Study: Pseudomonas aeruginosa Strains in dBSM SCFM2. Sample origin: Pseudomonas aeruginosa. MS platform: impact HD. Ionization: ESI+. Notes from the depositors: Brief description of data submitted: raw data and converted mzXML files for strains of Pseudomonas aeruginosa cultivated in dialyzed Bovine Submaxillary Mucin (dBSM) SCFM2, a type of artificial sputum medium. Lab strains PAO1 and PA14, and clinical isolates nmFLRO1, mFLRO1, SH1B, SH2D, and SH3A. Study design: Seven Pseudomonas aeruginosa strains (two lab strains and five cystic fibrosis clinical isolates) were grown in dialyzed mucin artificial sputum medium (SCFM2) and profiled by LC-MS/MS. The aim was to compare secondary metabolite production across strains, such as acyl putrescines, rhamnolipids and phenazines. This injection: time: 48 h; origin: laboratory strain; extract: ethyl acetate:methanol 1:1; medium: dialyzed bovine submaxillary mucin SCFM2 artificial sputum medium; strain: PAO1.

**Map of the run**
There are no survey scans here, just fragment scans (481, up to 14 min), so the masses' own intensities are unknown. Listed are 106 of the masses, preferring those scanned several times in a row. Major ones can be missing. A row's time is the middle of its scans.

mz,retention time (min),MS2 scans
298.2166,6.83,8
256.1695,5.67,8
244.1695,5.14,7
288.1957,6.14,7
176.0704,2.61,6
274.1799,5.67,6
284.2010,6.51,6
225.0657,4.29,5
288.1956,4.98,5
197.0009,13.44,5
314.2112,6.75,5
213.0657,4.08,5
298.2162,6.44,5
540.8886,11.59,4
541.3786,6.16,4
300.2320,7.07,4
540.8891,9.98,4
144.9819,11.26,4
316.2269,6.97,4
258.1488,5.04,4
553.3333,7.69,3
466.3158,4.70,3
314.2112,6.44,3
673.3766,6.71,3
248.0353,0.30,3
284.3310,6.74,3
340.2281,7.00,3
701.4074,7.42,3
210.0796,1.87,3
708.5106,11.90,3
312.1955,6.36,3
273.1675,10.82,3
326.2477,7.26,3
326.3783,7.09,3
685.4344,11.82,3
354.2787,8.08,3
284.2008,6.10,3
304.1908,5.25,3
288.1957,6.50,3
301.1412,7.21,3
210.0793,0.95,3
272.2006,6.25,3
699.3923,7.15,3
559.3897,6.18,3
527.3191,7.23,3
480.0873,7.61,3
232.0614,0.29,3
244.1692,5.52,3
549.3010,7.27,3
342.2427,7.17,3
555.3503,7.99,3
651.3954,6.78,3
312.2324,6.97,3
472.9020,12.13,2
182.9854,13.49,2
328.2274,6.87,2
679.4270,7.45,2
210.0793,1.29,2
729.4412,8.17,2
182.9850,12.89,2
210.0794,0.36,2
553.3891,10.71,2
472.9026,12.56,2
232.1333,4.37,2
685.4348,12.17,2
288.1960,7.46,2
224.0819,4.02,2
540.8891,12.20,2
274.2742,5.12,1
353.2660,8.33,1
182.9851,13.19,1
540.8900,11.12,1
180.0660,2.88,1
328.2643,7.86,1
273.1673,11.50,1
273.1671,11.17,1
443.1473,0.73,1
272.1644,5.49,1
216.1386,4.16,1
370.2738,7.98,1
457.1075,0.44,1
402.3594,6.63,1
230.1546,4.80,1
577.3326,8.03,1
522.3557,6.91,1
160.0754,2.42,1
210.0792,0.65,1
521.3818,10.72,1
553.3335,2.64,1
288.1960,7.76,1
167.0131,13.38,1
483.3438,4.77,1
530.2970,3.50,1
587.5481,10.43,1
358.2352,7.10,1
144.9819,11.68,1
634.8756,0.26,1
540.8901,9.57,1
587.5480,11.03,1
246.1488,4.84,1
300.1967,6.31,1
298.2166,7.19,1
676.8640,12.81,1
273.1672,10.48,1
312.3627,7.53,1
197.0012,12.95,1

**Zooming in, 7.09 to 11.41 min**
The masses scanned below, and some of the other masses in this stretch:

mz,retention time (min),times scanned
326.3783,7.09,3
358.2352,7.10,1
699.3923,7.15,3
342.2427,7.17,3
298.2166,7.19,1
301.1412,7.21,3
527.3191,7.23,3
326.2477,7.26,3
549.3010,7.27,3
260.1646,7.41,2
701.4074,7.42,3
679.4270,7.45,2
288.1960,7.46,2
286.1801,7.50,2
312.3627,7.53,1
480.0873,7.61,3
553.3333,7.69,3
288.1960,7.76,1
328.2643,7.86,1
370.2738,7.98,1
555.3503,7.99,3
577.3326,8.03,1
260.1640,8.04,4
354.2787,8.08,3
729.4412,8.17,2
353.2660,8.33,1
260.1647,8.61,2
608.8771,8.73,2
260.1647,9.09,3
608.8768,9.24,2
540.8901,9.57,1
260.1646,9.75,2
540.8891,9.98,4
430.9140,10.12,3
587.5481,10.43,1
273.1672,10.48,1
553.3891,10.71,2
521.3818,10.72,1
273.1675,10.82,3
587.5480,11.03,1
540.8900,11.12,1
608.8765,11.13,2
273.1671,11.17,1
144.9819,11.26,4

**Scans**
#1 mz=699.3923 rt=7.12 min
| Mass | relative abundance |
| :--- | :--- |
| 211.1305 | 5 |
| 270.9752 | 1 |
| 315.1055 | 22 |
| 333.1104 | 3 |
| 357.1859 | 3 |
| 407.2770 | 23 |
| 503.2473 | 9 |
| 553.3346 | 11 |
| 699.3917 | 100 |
C34H60NaO13+; most likely C34H60O13 as [M+Na]+. No structure assigned. Class: Fatty Acyls.
Ranked candidates for C34H60O13 [M+Na]+:
CCCCCCCC=CC(CC(=O)O)OC(=O)CC(CCCCCCC)OC1OC(C)C(O)C(O)C1OC1OC(C)C(O)C(O)C1O (in silico), p=0.12
none of these, p=0.88
Annotated peaks:
m/z 699.3917 C34H60NaO13+ (precursor)
m/z 553.3346 C28H50NaO9+
m/z 407.2770 C22H40NaO5+
m/z 315.1055 C12H20NaO8+
m/z 211.1305 C10H20NaO3+

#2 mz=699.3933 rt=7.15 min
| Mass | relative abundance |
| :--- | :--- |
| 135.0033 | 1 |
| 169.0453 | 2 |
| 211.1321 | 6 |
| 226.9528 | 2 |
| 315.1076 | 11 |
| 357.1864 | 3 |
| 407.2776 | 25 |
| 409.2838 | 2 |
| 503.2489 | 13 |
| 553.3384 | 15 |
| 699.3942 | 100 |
C34H60NaO13+; most likely C34H60O13 as [M+Na]+. No structure assigned. Class: Fatty Acyls.
Ranked candidates for C34H60O13 [M+Na]+:
CCCCCCCC=CC(CC(=O)O)OC(=O)CC(CCCCCCC)OC1OC(C)C(O)C(O)C1OC1OC(C)C(O)C(O)C1O (in silico), p=0.12
none of these, p=0.88
Annotated peaks:
m/z 699.3942 C34H60NaO13+ (precursor)
m/z 553.3384 C30H49O9+
m/z 503.2489 C24H39O11+
m/z 315.1076 C14H19O8+
m/z 211.1321 C12H19O3+

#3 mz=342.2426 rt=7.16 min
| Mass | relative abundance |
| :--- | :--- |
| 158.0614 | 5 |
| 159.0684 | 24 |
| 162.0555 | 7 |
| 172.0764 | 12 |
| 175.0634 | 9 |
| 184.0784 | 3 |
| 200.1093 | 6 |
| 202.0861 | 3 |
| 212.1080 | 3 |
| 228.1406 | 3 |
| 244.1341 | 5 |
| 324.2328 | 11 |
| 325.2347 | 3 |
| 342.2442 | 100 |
C22H32NO2+; most likely C22H31NO2 as [M+H]+. No structure assigned. Class: Quinolines and derivatives. This scan alone may not settle the call.
Ranked candidates for C22H31NO2 [M+H]+:
CCCCC=CCCCCCCCc1cc(O)c2ccccc2[n+]1[O-] (in silico), p=0.14
none of these, p=0.86
Annotated peaks:
m/z 342.2442 C22H32NO2+ (precursor)
m/z 324.2328 C22H30NO+ (loss of H2O)
m/z 202.0861 C12H12NO2+
m/z 175.0634 C10H9NO2+•
m/z 162.0555 C9H8NO2+
m/z 159.0684 C10H9NO+•

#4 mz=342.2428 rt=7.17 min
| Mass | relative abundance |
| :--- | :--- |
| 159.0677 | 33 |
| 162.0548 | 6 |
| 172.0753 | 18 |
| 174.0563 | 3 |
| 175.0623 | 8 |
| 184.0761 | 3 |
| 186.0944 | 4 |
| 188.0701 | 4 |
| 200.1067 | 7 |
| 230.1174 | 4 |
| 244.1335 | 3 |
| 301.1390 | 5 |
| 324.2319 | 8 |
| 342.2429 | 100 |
C22H32NO2+; most likely C22H31NO2 as [M+H]+. No structure assigned. Class: Quinolines and derivatives.
Annotated peaks:
m/z 342.2429 C22H32NO2+ (precursor)
m/z 324.2319 C22H30NO+ (loss of H2O)
m/z 244.1335 C15H18NO2+ (loss of C7H14)
m/z 230.1174 C14H16NO2+
m/z 200.1067 C13H14NO+
m/z 188.0701 C11H10NO2+
m/z 184.0761 C12H10NO+
m/z 175.0623 C10H9NO2+•
m/z 172.0753 C11H10NO+
m/z 162.0548 C9H8NO2+
m/z 159.0677 C10H9NO+•

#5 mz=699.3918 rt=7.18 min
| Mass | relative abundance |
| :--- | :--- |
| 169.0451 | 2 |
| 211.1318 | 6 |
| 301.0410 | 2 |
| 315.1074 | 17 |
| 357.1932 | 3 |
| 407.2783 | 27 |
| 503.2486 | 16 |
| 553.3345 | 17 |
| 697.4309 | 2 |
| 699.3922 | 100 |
C34H60NaO13+; most likely C34H60O13 as [M+Na]+. No structure assigned. Class: Fatty Acyls.
Ranked candidates for C34H60O13 [M+Na]+:
CCCCCCCC=CC(CC(=O)O)OC(=O)CC(CCCCCCC)OC1OC(C)C(O)C(O)C1OC1OC(C)C(O)C(O)C1O (in silico), p=0.12
none of these, p=0.88
Annotated peaks:
m/z 699.3922 C34H60NaO13+ (precursor)
m/z 553.3345 C28H50NaO9+
m/z 503.2486 C24H39O11+
m/z 407.2783 C24H39O5+
m/z 315.1074 C14H19O8+
m/z 211.1318 C12H19O3+

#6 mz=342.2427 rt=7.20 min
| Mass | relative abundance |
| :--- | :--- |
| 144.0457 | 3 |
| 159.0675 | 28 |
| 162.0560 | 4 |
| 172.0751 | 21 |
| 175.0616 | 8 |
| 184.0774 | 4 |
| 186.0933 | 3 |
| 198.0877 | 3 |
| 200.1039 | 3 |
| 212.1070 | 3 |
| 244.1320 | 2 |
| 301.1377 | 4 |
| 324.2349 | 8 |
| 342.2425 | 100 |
C22H32NO2+; most likely C22H31NO2 as [M+H]+. No structure assigned. Class: Quinolines and derivatives. This scan alone may not settle the call.
Ranked candidates for C22H31NO2 [M+H]+:
CCCCC=CCCCCCCCc1cc(O)c2ccccc2[n+]1[O-] (in silico), p=0.14
none of these, p=0.86
Annotated peaks:
m/z 342.2425 C22H32NO2+ (precursor)
m/z 244.1320 C15H18NO2+ (loss of C7H14)
m/z 212.1070 C14H14NO+
m/z 175.0616 C10H9NO2+•
m/z 172.0751 C11H10NO+
m/z 159.0675 C10H9NO+•

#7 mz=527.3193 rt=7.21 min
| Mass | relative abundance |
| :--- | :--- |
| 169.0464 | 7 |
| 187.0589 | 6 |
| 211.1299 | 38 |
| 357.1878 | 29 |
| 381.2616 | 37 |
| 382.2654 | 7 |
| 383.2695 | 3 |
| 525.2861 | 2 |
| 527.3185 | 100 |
Likely Rha-C10-C10, CCCCCCCC(CC(=O)O)OC(=O)CC(CCCCCCC)OC1OC(C)C(O)C(O)C1O or a close isomer (C26H48O9, [M+Na]+). Class: Fatty Acyls.
Annotated peaks:
m/z 527.3185 C26H48NaO9+ (precursor)
m/z 381.2616 C20H38NaO5+
m/z 357.1878 C16H30NaO7+
m/z 211.1299 C10H20NaO3+
m/z 187.0589 C8H11O5+
m/z 169.0464 C6H10NaO4+

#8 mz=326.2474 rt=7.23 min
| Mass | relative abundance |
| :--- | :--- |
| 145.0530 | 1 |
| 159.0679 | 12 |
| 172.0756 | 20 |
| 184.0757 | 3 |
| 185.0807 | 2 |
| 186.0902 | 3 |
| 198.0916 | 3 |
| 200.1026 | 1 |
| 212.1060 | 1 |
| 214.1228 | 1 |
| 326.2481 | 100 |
C22H32NO+; most likely C22H31NO as [M+H]+. No structure assigned. Class: Quinolines and derivatives.
Annotated peaks:
m/z 326.2481 C22H32NO+ (precursor)
m/z 214.1228 C14H16NO+
m/z 212.1060 C14H14NO+
m/z 198.0916 C13H12NO+
m/z 186.0902 C12H12NO+
m/z 184.0757 C12H10NO+
m/z 172.0756 C11H10NO+
m/z 159.0679 C10H9NO+•

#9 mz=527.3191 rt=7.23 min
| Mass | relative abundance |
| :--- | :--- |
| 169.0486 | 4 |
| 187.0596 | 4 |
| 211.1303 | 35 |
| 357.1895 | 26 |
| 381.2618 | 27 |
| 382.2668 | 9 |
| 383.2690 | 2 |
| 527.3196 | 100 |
Likely Rha-C10-C10, CCCCCCCC(CC(=O)O)OC(=O)CC(CCCCCCC)OC1OC(C)C(O)C(O)C1O or a close isomer (C26H48O9, [M+Na]+). Class: Fatty Acyls.
Annotated peaks:
m/z 527.3196 C26H48NaO9+ (precursor)
m/z 357.1895 C18H29O7+
m/z 211.1303 C10H20NaO3+
m/z 187.0596 C8H11O5+
m/z 169.0486 C8H9O4+

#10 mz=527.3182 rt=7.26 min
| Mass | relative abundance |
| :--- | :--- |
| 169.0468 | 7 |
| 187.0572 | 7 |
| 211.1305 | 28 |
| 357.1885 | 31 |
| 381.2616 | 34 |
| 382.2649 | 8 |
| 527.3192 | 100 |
Likely Rha-C10-C10, CCCCCCCC(CC(=O)O)OC(=O)CC(CCCCCCC)OC1OC(C)C(O)C(O)C1O or a close isomer (C26H48O9, [M+Na]+). Class: Fatty Acyls.
Annotated peaks:
m/z 527.3192 C26H48NaO9+ (precursor)
m/z 381.2616 C20H38NaO5+
m/z 357.1885 C16H30NaO7+
m/z 211.1305 C10H20NaO3+
m/z 187.0572 C6H12NaO5+
m/z 169.0468 C6H10NaO4+

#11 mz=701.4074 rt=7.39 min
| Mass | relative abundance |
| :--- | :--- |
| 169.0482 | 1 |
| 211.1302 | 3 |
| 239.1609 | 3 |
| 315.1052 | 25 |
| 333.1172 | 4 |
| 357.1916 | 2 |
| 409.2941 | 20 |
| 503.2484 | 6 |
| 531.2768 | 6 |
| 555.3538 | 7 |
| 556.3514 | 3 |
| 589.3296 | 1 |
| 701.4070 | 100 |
Tentatively CCCCCCCCCC(CC(=O)O)OC(=O)CC(CCCCCCC)OC1OC(C)C(O)C(O)C1OC1OC(C)C(O)C(O)C1O or a related isomer (C34H62O13, [M+Na]+). Class: Fatty Acyls.
Ranked candidates for C34H62O13 [M+Na]+:
CCCCCCCCCC(CC(=O)O)OC(=O)CC(CCCCCCC)OC1OC(C)C(O)C(O)C1OC1OC(C)C(O)C(O)C1O, p=0.38
none of these, p=0.62
Annotated peaks:
m/z 701.4070 C34H62NaO13+ (precursor)
m/z 555.3538 C30H51O9+
m/z 531.2768 C24H44NaO11+
m/z 503.2484 C24H39O11+
m/z 409.2941 C24H41O5+
m/z 357.1916 C18H29O7+
m/z 333.1172 C14H21O9+
m/z 315.1052 C12H20NaO8+
m/z 239.1609 C12H24NaO3+
m/z 211.1302 C10H20NaO3+

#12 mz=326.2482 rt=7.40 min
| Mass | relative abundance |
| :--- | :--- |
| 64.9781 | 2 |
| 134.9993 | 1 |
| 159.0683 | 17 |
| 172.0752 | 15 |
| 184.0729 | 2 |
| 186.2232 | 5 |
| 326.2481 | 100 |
C22H32NO+; most likely C22H31NO as [M+H]+. No structure assigned. Class: Quinolines and derivatives.
Annotated peaks:
m/z 326.2481 C22H32NO+ (precursor)
m/z 172.0752 C11H10NO+
m/z 159.0683 C10H9NO+•

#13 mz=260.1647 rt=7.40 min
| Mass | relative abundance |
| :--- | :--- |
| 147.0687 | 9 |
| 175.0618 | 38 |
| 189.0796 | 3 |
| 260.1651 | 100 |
Tentatively 2-heptyl-3-hydroxy-4(1H)-Quinolone, CCCCCCCc1nc2ccccc2c(O)c1O or a related isomer (C16H21NO2, [M+H]+). Class: Quinolines and derivatives.
Ranked candidates for C16H21NO2 [M+H]+:
2-heptyl-3-hydroxy-4(1H)-Quinolone, CCCCCCCc1nc2ccccc2c(O)c1O, p=0.37
2-heptan-2-yl-3-hydroxy-1H-quinolin-4-one, CCCCCC(C)c1[nH]c2ccccc2c(=O)c1O, p=0.05
none of these, p=0.58
Annotated peaks:
m/z 260.1651 C16H22NO2+ (precursor)
m/z 175.0618 C10H9NO2+•

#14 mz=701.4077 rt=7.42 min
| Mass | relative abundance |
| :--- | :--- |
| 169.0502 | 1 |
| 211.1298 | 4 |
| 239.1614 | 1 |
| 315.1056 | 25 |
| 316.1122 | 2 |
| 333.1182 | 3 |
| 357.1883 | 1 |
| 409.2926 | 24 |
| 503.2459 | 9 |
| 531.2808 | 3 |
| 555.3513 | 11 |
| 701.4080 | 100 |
Tentatively CCCCCCCCCC(CC(=O)O)OC(=O)CC(CCCCCCC)OC1OC(C)C(O)C(O)C1OC1OC(C)C(O)C(O)C1O or a related isomer (C34H62O13, [M+Na]+). Class: Fatty Acyls.
Ranked candidates for C34H62O13 [M+Na]+:
CCCCCCCCCC(CC(=O)O)OC(=O)CC(CCCCCCC)OC1OC(C)C(O)C(O)C1OC1OC(C)C(O)C(O)C1O, p=0.38
none of these, p=0.62
Annotated peaks:
m/z 701.4080 C34H62NaO13+ (precursor)
m/z 531.2808 C26H43O11+
m/z 503.2459 C22H40NaO11+
m/z 409.2926 C22H42NaO5+
m/z 357.1883 C16H30NaO7+
m/z 333.1182 C14H21O9+
m/z 315.1056 C12H20NaO8+
m/z 239.1614 C12H24NaO3+
m/z 211.1298 C10H20NaO3+
m/z 169.0502 C8H9O4+

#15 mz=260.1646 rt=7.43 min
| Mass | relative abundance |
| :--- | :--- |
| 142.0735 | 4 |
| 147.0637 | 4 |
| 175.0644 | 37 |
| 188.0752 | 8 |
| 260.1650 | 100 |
Best ion formula, uncertain: C16H22NO2+. This scan alone may not settle the call.

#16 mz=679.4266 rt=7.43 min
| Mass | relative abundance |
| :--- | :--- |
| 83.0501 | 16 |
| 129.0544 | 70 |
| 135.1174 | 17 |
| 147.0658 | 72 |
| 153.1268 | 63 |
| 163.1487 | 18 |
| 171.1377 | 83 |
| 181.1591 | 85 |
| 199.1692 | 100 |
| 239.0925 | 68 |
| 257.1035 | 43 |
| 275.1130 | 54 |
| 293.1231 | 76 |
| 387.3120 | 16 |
Comes out with scan 11, and together they fit one molecule, C34H62O13, as [M+Na]+ there and [M+H]+ here. From this scan alone: Tentatively CCCCCCCCCC(CC(=O)OC(CCCCCCC)CC(=O)O)OC1OC(C)C(O)C(O)C1OC1OC(C)C(O)C(O)C1O or a related isomer (C34H62O13, [M+H]+). Class: Fatty Acyls.
Ranked candidates for C34H62O13 [M+H]+:
CCCCCCCCCC(CC(=O)OC(CCCCCCC)CC(=O)O)OC1OC(C)C(O)C(O)C1OC1OC(C)C(O)C(O)C1O, p=0.18
CCCCCCCCCC(CC(=O)O)OC(=O)CC(CCCCCCC)OC1OC(C)C(O)C(O)C1OC1OC(C)C(O)C(O)C1O, p=0.14
none of these, p=0.68
Annotated peaks:
m/z 293.1231 C12H21O8+
m/z 275.1130 C12H19O7+
m/z 199.1692 C12H23O2+
m/z 181.1591 C12H21O+
m/z 171.1377 C10H19O2+
m/z 163.1487 C12H19+
m/z 153.1268 C10H17O+
m/z 147.0658 C6H11O4+
m/z 135.1174 C10H15+
m/z 129.0544 C6H9O3+

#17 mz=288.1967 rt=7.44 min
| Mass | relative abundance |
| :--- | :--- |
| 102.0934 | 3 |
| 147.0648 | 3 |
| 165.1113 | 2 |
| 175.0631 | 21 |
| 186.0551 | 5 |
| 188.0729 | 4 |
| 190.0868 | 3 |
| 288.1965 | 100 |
Ion formula C18H26NO2+; adduct and structure open. Class: Quinolines and derivatives. This scan alone may not settle the call.
Annotated peaks:
m/z 288.1965 C18H26NO2+ (precursor)
m/z 190.0868 C11H12NO2+ (loss of C7H14)
m/z 175.0631 C10H9NO2+•

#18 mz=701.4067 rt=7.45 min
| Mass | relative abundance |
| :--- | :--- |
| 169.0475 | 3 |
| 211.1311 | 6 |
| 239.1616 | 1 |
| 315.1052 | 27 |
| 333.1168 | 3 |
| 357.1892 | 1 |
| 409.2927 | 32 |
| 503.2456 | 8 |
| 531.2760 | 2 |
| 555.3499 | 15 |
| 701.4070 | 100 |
Tentatively CCCCCCCCCC(CC(=O)O)OC(=O)CC(CCCCCCC)OC1OC(C)C(O)C(O)C1OC1OC(C)C(O)C(O)C1O or a related isomer (C34H62O13, [M+Na]+). Class: Fatty Acyls.
Ranked candidates for C34H62O13 [M+Na]+:
CCCCCCCCCC(CC(=O)O)OC(=O)CC(CCCCCCC)OC1OC(C)C(O)C(O)C1OC1OC(C)C(O)C(O)C1O, p=0.38
none of these, p=0.62
Annotated peaks:
m/z 701.4070 C34H62NaO13+ (precursor)
m/z 555.3499 C28H52NaO9+
m/z 531.2760 C24H44NaO11+
m/z 503.2456 C22H40NaO11+
m/z 333.1168 C14H21O9+
m/z 315.1052 C12H20NaO8+
m/z 239.1616 C12H24NaO3+
m/z 211.1311 C10H20NaO3+
m/z 169.0475 C6H10NaO4+

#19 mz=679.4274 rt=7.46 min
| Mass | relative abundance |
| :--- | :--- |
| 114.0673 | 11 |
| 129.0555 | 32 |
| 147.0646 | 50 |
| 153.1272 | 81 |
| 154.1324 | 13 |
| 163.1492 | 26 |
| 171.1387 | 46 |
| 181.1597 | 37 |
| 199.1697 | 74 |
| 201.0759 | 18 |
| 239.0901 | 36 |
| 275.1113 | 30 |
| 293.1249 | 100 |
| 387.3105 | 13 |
Elutes with scan 11, and together they fit one molecule, C34H62O13, as [M+Na]+ there and [M+H]+ here. That would make the ion C34H63O13+.
Annotated peaks:
m/z 387.3105 C22H43O5+
m/z 275.1113 C12H19O7+
m/z 201.0759 C9H13O5+
m/z 199.1697 C12H23O2+
m/z 171.1387 C10H19O2+
m/z 153.1272 C10H17O+
m/z 147.0646 C6H11O4+

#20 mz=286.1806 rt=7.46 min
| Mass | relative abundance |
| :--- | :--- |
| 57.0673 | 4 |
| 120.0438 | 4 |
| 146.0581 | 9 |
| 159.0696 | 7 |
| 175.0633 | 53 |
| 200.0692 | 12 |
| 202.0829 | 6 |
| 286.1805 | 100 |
C18H24NO2+; most likely C18H23NO2 as [M+H]+. No structure assigned. Class: Quinolines and derivatives. This scan alone may not settle the call.
Ranked candidates for C18H23NO2 [M+H]+:
1-hydroxy-2-(non-1-en-1-yl)quinolin-4-one, CCCCCCCC=Cc1cc(=O)c2ccccc2n1O, p=0.28
CCCCCCCC=Cc1[nH]c2ccccc2c(=O)c1O (in silico), p=0.10
none of these, p=0.62
Annotated peaks:
m/z 286.1805 C18H24NO2+ (precursor)
m/z 175.0633 C10H9NO2+•
m/z 120.0438 C7H6NO+

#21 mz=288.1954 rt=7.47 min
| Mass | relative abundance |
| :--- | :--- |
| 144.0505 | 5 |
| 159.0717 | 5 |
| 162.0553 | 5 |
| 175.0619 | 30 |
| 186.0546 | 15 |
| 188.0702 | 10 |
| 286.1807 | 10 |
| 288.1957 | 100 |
Ion formula C18H26NO2+; adduct and structure open. Class: Quinolines and derivatives.
Annotated peaks:
m/z 288.1957 C18H26NO2+ (precursor)
m/z 188.0702 C11H10NO2+
m/z 175.0619 C10H9NO2+•
m/z 162.0553 C9H8NO2+

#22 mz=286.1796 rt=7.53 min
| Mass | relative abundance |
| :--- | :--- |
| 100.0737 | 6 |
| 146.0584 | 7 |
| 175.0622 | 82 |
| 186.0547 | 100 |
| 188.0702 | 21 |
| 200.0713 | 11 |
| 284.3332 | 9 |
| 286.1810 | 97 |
C18H24NO2+; most likely C18H23NO2 as [M+H]+. No structure assigned. Class: Quinolines and derivatives.
Annotated peaks:
m/z 286.1810 C18H24NO2+ (precursor)
m/z 200.0713 C12H10NO2+ (loss of C6H14)
m/z 188.0702 C11H10NO2+ (loss of C7H14)
m/z 186.0547 C11H8NO2+
m/z 175.0622 C10H9NO2+•

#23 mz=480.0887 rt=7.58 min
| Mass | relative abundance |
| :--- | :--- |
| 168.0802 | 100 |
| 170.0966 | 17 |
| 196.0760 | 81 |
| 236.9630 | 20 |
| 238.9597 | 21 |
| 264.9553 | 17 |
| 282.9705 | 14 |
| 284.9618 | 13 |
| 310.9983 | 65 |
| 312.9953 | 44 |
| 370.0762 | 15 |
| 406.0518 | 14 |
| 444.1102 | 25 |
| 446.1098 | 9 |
[M+H]+ of C25H19Cl2N3O3; best candidate, uncertain: CCOC(=O)c1cc(NC(=O)N(c2ccccc2)c2ccccc2)c2c(Cl)cc(Cl)cc2n1. Class: Quinolines and derivatives.
Ranked candidates for C25H19Cl2N3O3 [M+H]+:
CCOC(=O)c1cc(NC(=O)N(c2ccccc2)c2ccccc2)c2c(Cl)cc(Cl)cc2n1, p=0.61
none of these, p=0.39
Annotated peaks:
m/z 444.1102 C25H19ClN3O3+ (loss of HCl)
m/z 370.0762 C21H18Cl2NO+
m/z 310.9983 C13H9Cl2N2O3+
m/z 196.0760 C13H10NO+
m/z 170.0966 C12H12N+
m/z 168.0802 C12H10N+

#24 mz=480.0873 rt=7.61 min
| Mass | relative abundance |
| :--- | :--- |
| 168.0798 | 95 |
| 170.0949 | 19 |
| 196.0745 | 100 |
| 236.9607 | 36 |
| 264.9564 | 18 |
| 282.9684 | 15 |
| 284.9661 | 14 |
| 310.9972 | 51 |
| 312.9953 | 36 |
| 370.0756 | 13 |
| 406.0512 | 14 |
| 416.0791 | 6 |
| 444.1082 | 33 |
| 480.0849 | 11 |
[M+H]+ of C25H19Cl2N3O3; best candidate, uncertain: CCOC(=O)c1cc(NC(=O)N(c2ccccc2)c2ccccc2)c2c(Cl)cc(Cl)cc2n1. Class: Quinolines and derivatives.
Ranked candidates for C25H19Cl2N3O3 [M+H]+:
CCOC(=O)c1cc(NC(=O)N(c2ccccc2)c2ccccc2)c2c(Cl)cc(Cl)cc2n1, p=0.61
none of these, p=0.39
Annotated peaks:
m/z 480.0849 C25H20Cl2N3O3+ (precursor)
m/z 416.0791 C23H15ClN3O3+ (loss of C2H5Cl)
m/z 406.0512 C22H14Cl2N3O+ (loss of C3H6O2)
m/z 370.0756 C21H18Cl2NO+
m/z 310.9972 C13H9Cl2N2O3+
m/z 196.0745 C13H10NO+
m/z 168.0798 C12H10N+

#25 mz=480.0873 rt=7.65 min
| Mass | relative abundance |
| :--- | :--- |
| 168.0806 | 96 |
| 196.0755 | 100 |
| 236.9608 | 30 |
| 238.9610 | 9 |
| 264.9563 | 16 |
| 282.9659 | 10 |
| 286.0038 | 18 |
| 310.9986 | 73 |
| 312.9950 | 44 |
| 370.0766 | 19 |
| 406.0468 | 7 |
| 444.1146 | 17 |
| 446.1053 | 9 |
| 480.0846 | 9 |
[M+H]+ of C25H19Cl2N3O3; best candidate, uncertain: CCOC(=O)c1cc(NC(=O)N(c2ccccc2)c2ccccc2)c2c(Cl)cc(Cl)cc2n1. Class: Quinolines and derivatives.
Ranked candidates for C25H19Cl2N3O3 [M+H]+:
CCOC(=O)c1cc(NC(=O)N(c2ccccc2)c2ccccc2)c2c(Cl)cc(Cl)cc2n1, p=0.61
none of these, p=0.39
Annotated peaks:
m/z 480.0846 C25H20Cl2N3O3+ (precursor)
m/z 370.0766 C21H18Cl2NO+
m/z 310.9986 C13H9Cl2N2O3+
m/z 286.0038 C12H10Cl2NO3+
m/z 282.9659 C11H5Cl2N2O3+
m/z 196.0755 C13H10NO+
m/z 168.0806 C12H10N+

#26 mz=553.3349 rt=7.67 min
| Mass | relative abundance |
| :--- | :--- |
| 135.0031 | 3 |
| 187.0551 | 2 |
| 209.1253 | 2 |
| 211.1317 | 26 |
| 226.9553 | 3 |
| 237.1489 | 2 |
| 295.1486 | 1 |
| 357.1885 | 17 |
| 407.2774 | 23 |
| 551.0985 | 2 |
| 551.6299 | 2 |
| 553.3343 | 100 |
C28H50NaO9+; most likely C28H50O9 as [M+Na]+. No structure assigned. Class: Fatty Acyls.
Ranked candidates for C28H50O9 [M+Na]+:
CCCCCCC=CCC(CC(=O)OC(CCCCCCC)CC(=O)O)OC1OC(C)C(O)C(O)C1O, p=0.12
CCCCCCCC=CC(CC(=O)O)OC(=O)CC(CCCCCCC)OC1OC(C)C(O)C(O)C1O (in silico), p=0.11
none of these, p=0.77
Annotated peaks:
m/z 553.3343 C28H50NaO9+ (precursor)
m/z 357.1885 C16H30NaO7+
m/z 237.1489 C14H21O3+
m/z 211.1317 C12H19O3+

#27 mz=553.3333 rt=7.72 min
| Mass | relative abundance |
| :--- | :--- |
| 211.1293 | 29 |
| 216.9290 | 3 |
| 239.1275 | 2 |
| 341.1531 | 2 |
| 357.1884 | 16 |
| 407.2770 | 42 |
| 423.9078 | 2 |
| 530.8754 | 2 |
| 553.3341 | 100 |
C28H50NaO9+; most likely C28H50O9 as [M+Na]+. No structure assigned. Class: Fatty Acyls.
Ranked candidates for C28H50O9 [M+Na]+:
CCCCCCC=CCC(CC(=O)OC(CCCCCCC)CC(=O)O)OC1OC(C)C(O)C(O)C1O, p=0.12
CCCCCCCC=CC(CC(=O)O)OC(=O)CC(CCCCCCC)OC1OC(C)C(O)C(O)C1O (in silico), p=0.11
none of these, p=0.77
Annotated peaks:
m/z 553.3341 C28H50NaO9+ (precursor)
m/z 407.2770 C22H40NaO5+
m/z 357.1884 C16H30NaO7+
m/z 239.1275 C13H19O4+
m/z 211.1293 C10H20NaO3+

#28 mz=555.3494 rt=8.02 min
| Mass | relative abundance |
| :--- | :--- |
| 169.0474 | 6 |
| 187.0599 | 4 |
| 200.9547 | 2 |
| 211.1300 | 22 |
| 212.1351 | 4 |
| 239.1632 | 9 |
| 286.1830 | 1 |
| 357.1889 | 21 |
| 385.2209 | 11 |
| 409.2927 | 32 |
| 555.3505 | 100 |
Tentatively CCCCCCCCCC(CC(=O)O)OC(=O)CC(CCCCCCC)OC1OC(C)C(O)C(O)C1O or a related isomer (C28H52O9, [M+Na]+). Class: Fatty Acyls.
Ranked candidates for C28H52O9 [M+Na]+:
CCCCCCCCCC(CC(=O)O)OC(=O)CC(CCCCCCC)OC1OC(C)C(O)C(O)C1O, p=0.40
CCCCCCCCCC(CC(=O)OC(CCCCCCC)CC(=O)O)OC1OC(C)C(O)C(O)C1O, p=0.15
none of these, p=0.45
Annotated peaks:
m/z 409.2927 C22H42NaO5+
m/z 385.2209 C20H33O7+
m/z 239.1632 C14H23O3+
m/z 211.1300 C10H20NaO3+
m/z 187.0599 C8H11O5+
m/z 169.0474 C6H10NaO4+

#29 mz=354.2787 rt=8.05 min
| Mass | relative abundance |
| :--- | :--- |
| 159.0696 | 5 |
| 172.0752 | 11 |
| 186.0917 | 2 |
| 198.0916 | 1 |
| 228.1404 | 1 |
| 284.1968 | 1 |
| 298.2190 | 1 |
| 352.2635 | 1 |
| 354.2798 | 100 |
C24H36NO+; most likely C24H35NO as [M+H]+. No structure assigned. Class: Quinolines and derivatives.
Ranked candidates for C24H35NO [M+H]+:
CCCCCCCCC=CCCCCCc1cc(=O)c2ccccc2[nH]1 (in silico), p=0.12
none of these, p=0.88
Annotated peaks:
m/z 354.2798 C24H36NO+ (precursor)
m/z 198.0916 C13H12NO+
m/z 186.0917 C12H12NO+
m/z 172.0752 C11H10NO+

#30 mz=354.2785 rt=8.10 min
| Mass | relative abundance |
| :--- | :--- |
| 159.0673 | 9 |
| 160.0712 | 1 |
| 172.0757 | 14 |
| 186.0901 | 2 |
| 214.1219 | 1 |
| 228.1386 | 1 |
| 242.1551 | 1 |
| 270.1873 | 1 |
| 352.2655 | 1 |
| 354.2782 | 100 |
C24H36NO+; most likely C24H35NO as [M+H]+. No structure assigned. Class: Quinolines and derivatives.
Ranked candidates for C24H35NO [M+H]+:
CCCCCCCCC=CCCCCCc1cc(=O)c2ccccc2[nH]1 (in silico), p=0.12
none of these, p=0.88
Annotated peaks:
m/z 354.2782 C24H36NO+ (precursor)
m/z 228.1386 C15H18NO+
m/z 214.1219 C14H16NO+
m/z 186.0901 C12H12NO+
m/z 172.0757 C11H10NO+
m/z 159.0673 C10H9NO+•

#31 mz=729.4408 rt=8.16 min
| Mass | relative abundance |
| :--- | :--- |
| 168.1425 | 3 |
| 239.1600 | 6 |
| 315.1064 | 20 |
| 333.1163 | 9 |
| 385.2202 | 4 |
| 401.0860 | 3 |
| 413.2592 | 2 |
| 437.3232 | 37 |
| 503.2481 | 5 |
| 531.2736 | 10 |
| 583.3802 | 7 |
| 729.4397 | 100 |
C36H66NaO13+; most likely C36H66O13 as [M+Na]+. No structure assigned. Class: Fatty Acyls.
Ranked candidates for C36H66O13 [M+Na]+:
CCCCCCCCCC(CC(=O)O)OC(=O)CC(CCCCCCCCC)OC1OC(C)C(O)C(O)C1OC1OC(C)C(O)C(O)C1O, p=0.48
none of these, p=0.52
Annotated peaks:
m/z 729.4397 C36H66NaO13+ (precursor)
m/z 583.3802 C30H56NaO9+
m/z 503.2481 C24H39O11+
m/z 437.3232 C24H46NaO5+
m/z 315.1064 C14H19O8+

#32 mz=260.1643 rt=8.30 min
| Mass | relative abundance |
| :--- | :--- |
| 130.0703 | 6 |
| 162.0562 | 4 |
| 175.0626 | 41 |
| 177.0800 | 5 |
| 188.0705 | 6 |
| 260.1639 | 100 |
C16H22NO2+; most likely C16H21NO2 as [M+H]+. No structure assigned. Class: Quinolines and derivatives.
Ranked candidates for C16H21NO2 [M+H]+:
2-heptyl-3-hydroxy-4(1H)-Quinolone, CCCCCCCc1nc2ccccc2c(O)c1O, p=0.44
none of these, p=0.56
Annotated peaks:
m/z 260.1639 C16H22NO2+ (precursor)
m/z 188.0705 C11H10NO2+ (loss of C5H12)
m/z 175.0626 C10H9NO2+•

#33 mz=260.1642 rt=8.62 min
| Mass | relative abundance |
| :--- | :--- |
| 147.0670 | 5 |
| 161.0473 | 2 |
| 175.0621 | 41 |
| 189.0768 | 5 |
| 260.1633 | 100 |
[M+H]+ of C16H21NO2; best candidate, uncertain: 2-heptyl-3-hydroxy-4(1H)-Quinolone, CCCCCCCc1nc2ccccc2c(O)c1O. Class: Quinolines and derivatives.
Ranked candidates for C16H21NO2 [M+H]+:
2-heptyl-3-hydroxy-4(1H)-Quinolone, CCCCCCCc1nc2ccccc2c(O)c1O, p=0.70
none of these, p=0.30
Annotated peaks:
m/z 260.1633 C16H22NO2+ (precursor)
m/z 175.0621 C10H9NO2+•
m/z 147.0670 C9H9NO+•

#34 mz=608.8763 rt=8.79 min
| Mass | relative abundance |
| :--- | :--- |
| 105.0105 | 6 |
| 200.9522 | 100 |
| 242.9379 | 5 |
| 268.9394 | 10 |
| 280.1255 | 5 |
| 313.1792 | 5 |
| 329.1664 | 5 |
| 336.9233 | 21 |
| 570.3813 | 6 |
Likely inorganic or metal-containing ion.

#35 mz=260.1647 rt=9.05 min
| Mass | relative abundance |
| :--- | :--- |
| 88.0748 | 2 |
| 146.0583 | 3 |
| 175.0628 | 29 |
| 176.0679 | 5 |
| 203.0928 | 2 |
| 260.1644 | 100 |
[M+H]+ of C16H21NO2; best candidate, uncertain: 2-heptyl-3-hydroxy-4(1H)-Quinolone, CCCCCCCc1nc2ccccc2c(O)c1O. Class: Quinolines and derivatives.
Ranked candidates for C16H21NO2 [M+H]+:
2-heptyl-3-hydroxy-4(1H)-Quinolone, CCCCCCCc1nc2ccccc2c(O)c1O, p=0.52
none of these, p=0.48
Annotated peaks:
m/z 260.1644 C16H22NO2+ (precursor)
m/z 175.0628 C10H9NO2+•
m/z 88.0748 C4H10NO+

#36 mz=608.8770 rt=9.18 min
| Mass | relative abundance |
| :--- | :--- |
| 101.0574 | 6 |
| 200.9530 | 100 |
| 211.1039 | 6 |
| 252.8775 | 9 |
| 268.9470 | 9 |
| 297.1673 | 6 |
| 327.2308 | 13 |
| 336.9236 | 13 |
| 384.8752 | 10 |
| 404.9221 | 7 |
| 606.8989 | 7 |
Likely inorganic or metal-containing ion.

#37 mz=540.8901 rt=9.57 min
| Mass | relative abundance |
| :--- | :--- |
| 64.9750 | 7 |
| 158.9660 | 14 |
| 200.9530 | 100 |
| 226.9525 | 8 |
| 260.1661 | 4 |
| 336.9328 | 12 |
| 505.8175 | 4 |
Likely inorganic or metal-containing ion.

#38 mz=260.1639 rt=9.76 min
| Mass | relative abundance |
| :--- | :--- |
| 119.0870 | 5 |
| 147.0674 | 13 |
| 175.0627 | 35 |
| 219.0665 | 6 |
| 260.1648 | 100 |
Likely 2-heptyl-3-hydroxy-4(1H)-Quinolone, CCCCCCCc1nc2ccccc2c(O)c1O (C16H21NO2, [M+H]+). Class: Quinolines and derivatives.
Ranked candidates for C16H21NO2 [M+H]+:
2-heptyl-3-hydroxy-4(1H)-Quinolone, CCCCCCCc1nc2ccccc2c(O)c1O, p=0.77
none of these, p=0.23
Annotated peaks:
m/z 260.1648 C16H22NO2+ (precursor)
m/z 175.0627 C10H9NO2+•
m/z 147.0674 C9H9NO+•

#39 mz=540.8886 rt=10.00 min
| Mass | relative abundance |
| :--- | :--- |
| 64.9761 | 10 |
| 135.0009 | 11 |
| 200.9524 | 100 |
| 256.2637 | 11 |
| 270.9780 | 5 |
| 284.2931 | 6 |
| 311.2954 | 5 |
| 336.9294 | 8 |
Likely inorganic or metal-containing ion.

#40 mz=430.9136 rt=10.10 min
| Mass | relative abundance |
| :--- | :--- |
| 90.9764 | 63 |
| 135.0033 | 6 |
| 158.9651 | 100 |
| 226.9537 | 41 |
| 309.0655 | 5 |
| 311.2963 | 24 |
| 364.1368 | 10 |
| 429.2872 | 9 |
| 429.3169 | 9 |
Likely salt cluster ion.

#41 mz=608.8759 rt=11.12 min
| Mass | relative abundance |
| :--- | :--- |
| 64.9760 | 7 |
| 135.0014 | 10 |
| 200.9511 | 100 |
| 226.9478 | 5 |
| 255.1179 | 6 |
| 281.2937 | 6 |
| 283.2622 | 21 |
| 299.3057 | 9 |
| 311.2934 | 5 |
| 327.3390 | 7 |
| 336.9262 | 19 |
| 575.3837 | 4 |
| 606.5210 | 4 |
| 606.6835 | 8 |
Likely inorganic or metal-containing ion.

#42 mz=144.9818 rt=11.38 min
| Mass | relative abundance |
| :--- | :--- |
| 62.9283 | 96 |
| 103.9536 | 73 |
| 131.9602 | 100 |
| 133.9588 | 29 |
Likely inorganic or metal-containing ion.

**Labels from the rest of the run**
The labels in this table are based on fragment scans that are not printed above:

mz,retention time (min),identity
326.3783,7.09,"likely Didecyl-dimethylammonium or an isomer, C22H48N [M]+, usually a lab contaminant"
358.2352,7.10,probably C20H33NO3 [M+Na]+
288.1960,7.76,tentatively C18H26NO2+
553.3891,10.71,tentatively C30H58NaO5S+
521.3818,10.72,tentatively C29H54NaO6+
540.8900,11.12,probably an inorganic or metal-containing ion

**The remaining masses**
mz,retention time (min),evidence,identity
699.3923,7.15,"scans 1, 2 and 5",probably C34H60O13 [M+Na]+
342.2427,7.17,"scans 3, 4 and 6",probably C22H31NO2 [M+H]+
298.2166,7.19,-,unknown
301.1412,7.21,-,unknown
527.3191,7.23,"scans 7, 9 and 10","likely Rha-C10-C10 or an isomer, C26H48O9 [M+Na]+"
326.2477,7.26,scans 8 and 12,probably C22H31NO [M+H]+
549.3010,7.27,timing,probably [M+2Na-H]+ of the molecule that gives 527.3191 (likely Rha-C10-C10 or an isomer)
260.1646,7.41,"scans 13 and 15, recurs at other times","tentatively 2-heptyl-3-hydroxy-4(1H)-Quinolone or an isomer, C16H21NO2 [M+H]+ (perhaps background, or a peak's tail)"
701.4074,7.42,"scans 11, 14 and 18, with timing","tentatively CCCCCCCCCC(CC(=O)O)OC(=O)CC(CCCCCCC)OC1OC(C)C(O)C(O)C1OC1OC(C)C(O)C(O)C1O or an isomer, C34H62O13 [M+Na]+, though it may just be [M+Na]+ of the molecule that gives 679.4270 (C34H62O13)"
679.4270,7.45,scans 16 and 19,"tentatively CCCCCCCCCC(CC(=O)OC(CCCCCCC)CC(=O)O)OC1OC(C)C(O)C(O)C1OC1OC(C)C(O)C(O)C1O or an isomer, C34H62O13 [M+H]+"
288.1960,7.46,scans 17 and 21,probably C18H26NO2+
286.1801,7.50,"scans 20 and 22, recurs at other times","probably C18H23NO2 [M+H]+ (perhaps background, or a peak's tail)"
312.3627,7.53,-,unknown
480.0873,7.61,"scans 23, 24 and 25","tentatively CCOC(=O)c1cc(NC(=O)N(c2ccccc2)c2ccccc2)c2c(Cl)cc(Cl)cc2n1, C25H19Cl2N3O3 [M+H]+"
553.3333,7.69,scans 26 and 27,probably C28H50O9 [M+Na]+
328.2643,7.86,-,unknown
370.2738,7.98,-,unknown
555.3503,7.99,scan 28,"tentatively CCCCCCCCCC(CC(=O)O)OC(=O)CC(CCCCCCC)OC1OC(C)C(O)C(O)C1O or an isomer, C28H52O9 [M+Na]+"
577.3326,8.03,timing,probably [M+2Na-H]+ of the molecule that gives 555.3503 (C28H52O9)
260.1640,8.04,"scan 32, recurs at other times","probably C16H21NO2 [M+H]+ (perhaps background, or a peak's tail)"
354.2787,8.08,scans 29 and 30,probably C24H35NO [M+H]+
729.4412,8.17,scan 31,probably C36H66O13 [M+Na]+
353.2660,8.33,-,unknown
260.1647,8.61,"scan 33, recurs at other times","tentatively 2-heptyl-3-hydroxy-4(1H)-Quinolone, C16H21NO2 [M+H]+ (perhaps background, or a peak's tail)"
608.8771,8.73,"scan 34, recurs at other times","probably an inorganic or metal-containing ion (perhaps background, or a peak's tail)"
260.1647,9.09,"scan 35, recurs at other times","tentatively 2-heptyl-3-hydroxy-4(1H)-Quinolone, C16H21NO2 [M+H]+ (perhaps background, or a peak's tail)"
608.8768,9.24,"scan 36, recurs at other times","probably an inorganic or metal-containing ion (perhaps background, or a peak's tail)"
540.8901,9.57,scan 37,probably an inorganic or metal-containing ion
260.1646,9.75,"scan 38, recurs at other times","likely 2-heptyl-3-hydroxy-4(1H)-Quinolone, C16H21NO2 [M+H]+ (perhaps background, or a peak's tail)"
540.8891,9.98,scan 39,probably an inorganic or metal-containing ion
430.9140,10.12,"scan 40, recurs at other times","probably a salt cluster ion (perhaps background, or a peak's tail)"
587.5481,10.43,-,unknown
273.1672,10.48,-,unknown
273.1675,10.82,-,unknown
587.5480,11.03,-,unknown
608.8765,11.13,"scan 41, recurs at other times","probably an inorganic or metal-containing ion (perhaps background, or a peak's tail)"
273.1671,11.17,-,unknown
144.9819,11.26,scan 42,probably an inorganic or metal-containing ion

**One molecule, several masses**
- At 7.23 min, 2 masses probably come from one molecule, likely Rha-C10-C10 or an isomer (C26H48O9): 527.3191 [M+Na]+ and 549.3010 [M+2Na-H]+.
- At 7.99 min, 2 masses probably come from one molecule, tentatively CCCCCCCCCC(CC(=O)O)OC(=O)CC(CCCCCCC)OC1OC(C)C(O)C(O)C1O or an isomer (C28H52O9): 555.3503 [M+Na]+ and 577.3326 [M+2Na-H]+.